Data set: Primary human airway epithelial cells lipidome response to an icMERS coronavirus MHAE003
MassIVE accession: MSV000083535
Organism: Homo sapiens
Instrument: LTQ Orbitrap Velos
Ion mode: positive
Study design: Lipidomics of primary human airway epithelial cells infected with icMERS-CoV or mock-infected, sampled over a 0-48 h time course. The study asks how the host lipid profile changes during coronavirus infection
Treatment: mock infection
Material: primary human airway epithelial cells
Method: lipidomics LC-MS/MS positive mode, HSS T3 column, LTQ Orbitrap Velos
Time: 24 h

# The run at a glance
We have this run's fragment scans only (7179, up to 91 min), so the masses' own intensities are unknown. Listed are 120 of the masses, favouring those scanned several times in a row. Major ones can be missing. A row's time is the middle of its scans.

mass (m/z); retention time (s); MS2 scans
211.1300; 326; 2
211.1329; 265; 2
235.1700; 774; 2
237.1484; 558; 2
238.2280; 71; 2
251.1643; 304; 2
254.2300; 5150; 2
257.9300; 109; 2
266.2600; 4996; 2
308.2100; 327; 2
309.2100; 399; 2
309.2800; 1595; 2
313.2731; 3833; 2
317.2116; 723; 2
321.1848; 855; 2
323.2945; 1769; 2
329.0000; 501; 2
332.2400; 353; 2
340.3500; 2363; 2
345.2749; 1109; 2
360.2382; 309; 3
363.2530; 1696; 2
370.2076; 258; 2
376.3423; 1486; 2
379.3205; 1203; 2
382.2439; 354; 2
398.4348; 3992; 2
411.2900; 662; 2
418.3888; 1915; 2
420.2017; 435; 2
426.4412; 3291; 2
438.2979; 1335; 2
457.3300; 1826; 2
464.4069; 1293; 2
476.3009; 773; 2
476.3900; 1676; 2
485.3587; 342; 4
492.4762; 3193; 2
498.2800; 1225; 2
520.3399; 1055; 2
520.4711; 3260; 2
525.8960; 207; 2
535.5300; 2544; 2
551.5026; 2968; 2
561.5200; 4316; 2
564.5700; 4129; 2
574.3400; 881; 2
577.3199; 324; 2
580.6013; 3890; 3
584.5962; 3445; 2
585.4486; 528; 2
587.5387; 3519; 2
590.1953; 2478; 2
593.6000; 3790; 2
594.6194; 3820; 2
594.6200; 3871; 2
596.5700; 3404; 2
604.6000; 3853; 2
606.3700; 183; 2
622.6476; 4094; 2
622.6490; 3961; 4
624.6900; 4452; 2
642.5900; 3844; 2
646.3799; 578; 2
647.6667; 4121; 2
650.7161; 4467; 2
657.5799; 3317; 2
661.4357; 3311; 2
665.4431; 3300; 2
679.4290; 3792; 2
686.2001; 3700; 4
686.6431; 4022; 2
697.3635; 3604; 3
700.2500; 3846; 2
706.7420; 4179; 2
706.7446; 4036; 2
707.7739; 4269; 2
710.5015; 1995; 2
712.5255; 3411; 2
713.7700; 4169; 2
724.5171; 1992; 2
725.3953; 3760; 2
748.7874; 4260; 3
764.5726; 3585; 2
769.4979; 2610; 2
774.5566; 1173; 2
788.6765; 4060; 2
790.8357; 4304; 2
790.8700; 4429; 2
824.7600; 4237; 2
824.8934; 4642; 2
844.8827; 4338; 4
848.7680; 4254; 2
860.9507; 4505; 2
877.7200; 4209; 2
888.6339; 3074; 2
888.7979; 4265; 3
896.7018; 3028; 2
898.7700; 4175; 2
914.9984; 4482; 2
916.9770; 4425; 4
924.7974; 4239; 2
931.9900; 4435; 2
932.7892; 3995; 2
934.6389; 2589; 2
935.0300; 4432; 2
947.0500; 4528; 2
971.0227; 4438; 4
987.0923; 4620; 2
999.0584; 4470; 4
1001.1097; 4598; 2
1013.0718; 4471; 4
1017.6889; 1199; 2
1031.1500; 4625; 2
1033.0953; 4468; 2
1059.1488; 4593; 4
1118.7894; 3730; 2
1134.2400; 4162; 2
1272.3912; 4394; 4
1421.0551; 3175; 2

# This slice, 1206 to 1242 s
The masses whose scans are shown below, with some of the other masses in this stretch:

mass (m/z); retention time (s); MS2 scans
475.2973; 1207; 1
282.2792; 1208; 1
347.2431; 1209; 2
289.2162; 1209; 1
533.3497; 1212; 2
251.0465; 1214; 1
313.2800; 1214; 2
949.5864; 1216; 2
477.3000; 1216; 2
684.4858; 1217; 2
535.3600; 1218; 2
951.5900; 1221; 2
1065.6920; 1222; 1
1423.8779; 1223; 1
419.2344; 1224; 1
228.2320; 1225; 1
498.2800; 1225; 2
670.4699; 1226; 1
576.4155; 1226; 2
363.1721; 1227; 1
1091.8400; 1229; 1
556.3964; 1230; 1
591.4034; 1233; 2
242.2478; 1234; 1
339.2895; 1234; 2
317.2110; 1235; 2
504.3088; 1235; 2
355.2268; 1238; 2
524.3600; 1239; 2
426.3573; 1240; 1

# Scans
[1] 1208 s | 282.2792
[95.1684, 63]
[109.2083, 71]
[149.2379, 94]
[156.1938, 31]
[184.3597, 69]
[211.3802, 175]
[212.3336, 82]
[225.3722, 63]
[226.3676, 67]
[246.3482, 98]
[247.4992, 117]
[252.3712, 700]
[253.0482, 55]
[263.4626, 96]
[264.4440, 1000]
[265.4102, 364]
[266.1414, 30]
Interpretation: Ion formula C18H36NO+; adduct and structure open. Some main peaks are unassigned, so the spectrum may be mixed.

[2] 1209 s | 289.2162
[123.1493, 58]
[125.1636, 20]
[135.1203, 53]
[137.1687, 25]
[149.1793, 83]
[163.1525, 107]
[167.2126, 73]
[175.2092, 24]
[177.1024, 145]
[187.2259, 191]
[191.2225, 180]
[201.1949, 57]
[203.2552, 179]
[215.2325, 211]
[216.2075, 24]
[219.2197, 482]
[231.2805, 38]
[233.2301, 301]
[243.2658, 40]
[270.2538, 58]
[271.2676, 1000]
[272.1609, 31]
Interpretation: Ion formula C19H29O2+; adduct and structure open. This scan alone may not settle the call. Some main peaks are unassigned, so the spectrum may be mixed.

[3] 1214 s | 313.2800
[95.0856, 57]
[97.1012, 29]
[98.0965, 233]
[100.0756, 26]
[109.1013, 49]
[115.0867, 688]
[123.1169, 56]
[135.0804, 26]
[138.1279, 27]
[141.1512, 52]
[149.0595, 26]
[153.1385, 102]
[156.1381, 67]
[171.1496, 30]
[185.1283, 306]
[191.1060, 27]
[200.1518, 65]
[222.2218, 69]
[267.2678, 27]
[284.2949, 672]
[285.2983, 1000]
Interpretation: Small ions: 98.0965 C6H12N+, 95.0856 C7H11+.

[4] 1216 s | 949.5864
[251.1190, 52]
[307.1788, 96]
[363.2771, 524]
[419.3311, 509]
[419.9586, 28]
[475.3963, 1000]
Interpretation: Tentative composition C56H87O8P2+. This scan alone may not settle the call.
Possible structures for C28H43O4P [2M+H]+ (probability): bis(2,4-ditert-butylphenyl) hydrogen phosphate, CC(C)(C)c1ccc(OP(=O)(O)Oc2ccc(C(C)(C)C)cc2C(C)(C)C)c(C(C)(C)C)c1 0.29; bis(2,6-ditert-butylphenyl) hydrogen phosphate, CC(C)(C)c1cccc(C(C)(C)C)c1OP(=O)(O)Oc1c(C(C)(C)C)cccc1C(C)(C)C 0.03; something else 0.68

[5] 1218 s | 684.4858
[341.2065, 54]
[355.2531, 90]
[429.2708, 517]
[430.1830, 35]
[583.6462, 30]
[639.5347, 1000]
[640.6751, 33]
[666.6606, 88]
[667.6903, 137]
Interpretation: Reads as siloxane background ion. This scan alone may not settle the call.

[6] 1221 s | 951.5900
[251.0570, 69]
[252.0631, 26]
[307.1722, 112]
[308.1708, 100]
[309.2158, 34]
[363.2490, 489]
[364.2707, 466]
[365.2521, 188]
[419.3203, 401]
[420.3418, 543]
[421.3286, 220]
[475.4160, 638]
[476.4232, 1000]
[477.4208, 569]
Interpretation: Tentative composition C56H87O8P2+. What was isolated is the M+2 isotope of that ion.

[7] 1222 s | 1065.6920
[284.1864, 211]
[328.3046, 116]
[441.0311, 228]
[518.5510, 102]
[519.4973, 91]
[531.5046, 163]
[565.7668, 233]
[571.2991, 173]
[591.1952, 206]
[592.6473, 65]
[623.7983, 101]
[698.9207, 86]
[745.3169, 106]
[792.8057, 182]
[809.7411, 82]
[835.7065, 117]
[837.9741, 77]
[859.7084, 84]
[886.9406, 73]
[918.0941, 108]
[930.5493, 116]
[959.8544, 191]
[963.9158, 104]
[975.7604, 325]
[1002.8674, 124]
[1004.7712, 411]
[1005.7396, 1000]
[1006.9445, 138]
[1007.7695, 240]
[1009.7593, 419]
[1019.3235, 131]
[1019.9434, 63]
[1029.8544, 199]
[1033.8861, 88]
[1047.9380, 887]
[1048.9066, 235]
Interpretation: Tentative composition C52H104N2NaO14P2+. Another ion of the same compound would help confirm this. Some main peaks are unassigned, so the spectrum may be mixed.

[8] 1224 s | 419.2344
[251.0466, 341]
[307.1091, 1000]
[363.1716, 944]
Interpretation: Fragments: 363.1716 C20H28O4P+, 307.1091 C16H20O4P+. Tentatively CC(C)(C)c1ccc(OP(=O)(O)Oc2ccccc2C(C)(C)C)c(C(C)(C)C)c1 or a related isomer (C24H35O4P, [M+H]+). Class: Organic phosphoric acids and derivatives.
Possible structures for C24H35O4P [M+H]+ (probability): CC(C)(C)c1ccc(OP(=O)(O)Oc2ccccc2C(C)(C)C)c(C(C)(C)C)c1 0.11; CC(C)(C)c1ccc(OP(=O)(O)Oc2ccc(C(C)(C)C)cc2C(C)(C)C)cc1 (in silico) 0.05; something else 0.84

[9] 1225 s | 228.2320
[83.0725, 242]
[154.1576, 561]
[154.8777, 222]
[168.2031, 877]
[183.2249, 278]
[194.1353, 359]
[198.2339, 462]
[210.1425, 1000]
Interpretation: Likely formula C14H29NO ([M+H]+, ion C14H30NO+). Some main peaks are unassigned, so the spectrum may be mixed.

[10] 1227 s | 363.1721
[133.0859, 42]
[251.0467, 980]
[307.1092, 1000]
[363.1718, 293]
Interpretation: Assigned ions: 307.1092 C16H20O4P+, 251.0467 C12H12O4P+. Likely formula C20H27O4P ([M+H]+, ion C20H28O4P+).
Possible structures for C20H27O4P [M+H]+ (probability): bis(4-tert-butylphenyl) hydrogen phosphate, CC(C)(C)c1ccc(OP(=O)(O)Oc2ccc(C(C)(C)C)cc2)cc1 0.28; bis(2-tert-butylphenyl) hydrogen phosphate, CC(C)(C)c1ccccc1OP(=O)(O)Oc1ccccc1C(C)(C)C 0.08; something else 0.64

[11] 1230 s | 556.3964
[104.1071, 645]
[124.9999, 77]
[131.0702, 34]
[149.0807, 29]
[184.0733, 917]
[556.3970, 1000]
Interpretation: Candidate ion formulas, none certain: C27H59NO8P+ 0.28. Small ions: 104.1071 C5H14NO+.

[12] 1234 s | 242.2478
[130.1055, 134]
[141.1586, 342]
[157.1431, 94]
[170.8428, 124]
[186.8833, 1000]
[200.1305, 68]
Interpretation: Tentative composition C15H32NO+. This scan alone may not settle the call. Some main peaks are unassigned, so the spectrum may be mixed.

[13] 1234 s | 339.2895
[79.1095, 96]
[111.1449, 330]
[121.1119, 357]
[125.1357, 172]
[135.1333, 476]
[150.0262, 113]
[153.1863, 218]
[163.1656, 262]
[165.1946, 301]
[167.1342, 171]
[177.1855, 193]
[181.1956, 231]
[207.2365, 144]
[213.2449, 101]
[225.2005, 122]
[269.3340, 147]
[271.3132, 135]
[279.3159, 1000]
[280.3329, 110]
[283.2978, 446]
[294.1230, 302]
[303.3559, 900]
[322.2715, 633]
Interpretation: Ion formula C21H39O3+; adduct and structure open. This scan alone may not settle the call. Some main peaks are unassigned, so the spectrum may be mixed.

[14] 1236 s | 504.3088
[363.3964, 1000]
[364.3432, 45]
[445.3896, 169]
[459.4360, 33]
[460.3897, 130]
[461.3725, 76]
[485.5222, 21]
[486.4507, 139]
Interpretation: Ion formula C25H47NO7P+; adduct and structure open. This scan alone may not settle the call. Some main peaks are unassigned, so the spectrum may be mixed.

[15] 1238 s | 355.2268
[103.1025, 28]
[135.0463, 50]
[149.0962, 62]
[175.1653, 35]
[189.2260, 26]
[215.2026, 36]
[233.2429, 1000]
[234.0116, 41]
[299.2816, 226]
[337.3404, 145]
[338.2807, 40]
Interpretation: Ion formula C23H31O3+; adduct and structure open. This scan alone may not settle the call. Some main peaks are unassigned, so the spectrum may be mixed.

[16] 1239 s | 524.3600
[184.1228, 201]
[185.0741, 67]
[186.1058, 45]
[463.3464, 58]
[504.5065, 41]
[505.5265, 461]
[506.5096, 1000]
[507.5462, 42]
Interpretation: Tentative composition C26H53NO7P+. What was isolated is the M+2 isotope of that ion.

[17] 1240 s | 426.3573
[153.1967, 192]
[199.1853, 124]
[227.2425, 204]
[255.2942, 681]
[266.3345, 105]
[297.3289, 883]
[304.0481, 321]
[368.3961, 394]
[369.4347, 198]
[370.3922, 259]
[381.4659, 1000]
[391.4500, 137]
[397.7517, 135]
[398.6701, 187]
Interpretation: Tentative composition C25H48NO4+. This scan alone may not settle the call.

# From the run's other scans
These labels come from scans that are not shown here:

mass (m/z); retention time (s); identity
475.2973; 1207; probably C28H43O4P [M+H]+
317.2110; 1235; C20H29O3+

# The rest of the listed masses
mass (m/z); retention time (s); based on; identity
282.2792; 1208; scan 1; probably C18H36NO+ (the spectrum may be mixed)
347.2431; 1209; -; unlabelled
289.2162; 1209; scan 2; probably C19H29O2+ (the spectrum may be mixed)
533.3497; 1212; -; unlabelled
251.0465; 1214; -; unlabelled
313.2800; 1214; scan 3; unlabelled
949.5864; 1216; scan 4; tentatively C56H87O8P2+
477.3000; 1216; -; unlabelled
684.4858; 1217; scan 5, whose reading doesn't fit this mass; unlabelled
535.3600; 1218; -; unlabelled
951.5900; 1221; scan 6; perhaps an isotope peak of C56H87O8P2+
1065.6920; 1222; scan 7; tentatively C52H104N2NaO14P2+ (the spectrum may be mixed)
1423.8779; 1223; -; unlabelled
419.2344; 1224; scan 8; tentatively CC(C)(C)c1ccc(OP(=O)(O)Oc2ccccc2C(C)(C)C)c(C(C)(C)C)c1 or an isomer, C24H35O4P [M+H]+, usually a lab contaminant
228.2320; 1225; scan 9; probably C14H29NO [M+H]+ (the spectrum may be mixed)
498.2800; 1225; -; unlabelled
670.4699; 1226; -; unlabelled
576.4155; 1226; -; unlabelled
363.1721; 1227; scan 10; probably C20H27O4P [M+H]+
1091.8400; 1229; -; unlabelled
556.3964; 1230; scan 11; unlabelled
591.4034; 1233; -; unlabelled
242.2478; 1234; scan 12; tentatively C15H32NO+ (the spectrum may be mixed)
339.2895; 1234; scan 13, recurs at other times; probably C21H39O3+ (the spectrum may be mixed) (perhaps background, or a peak's tail)
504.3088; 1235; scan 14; probably C25H47NO7P+ (the spectrum may be mixed)
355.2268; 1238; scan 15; probably C23H31O3+ (the spectrum may be mixed)
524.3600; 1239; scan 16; perhaps an isotope peak of C26H53NO7P+
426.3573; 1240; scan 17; tentatively C25H48NO4+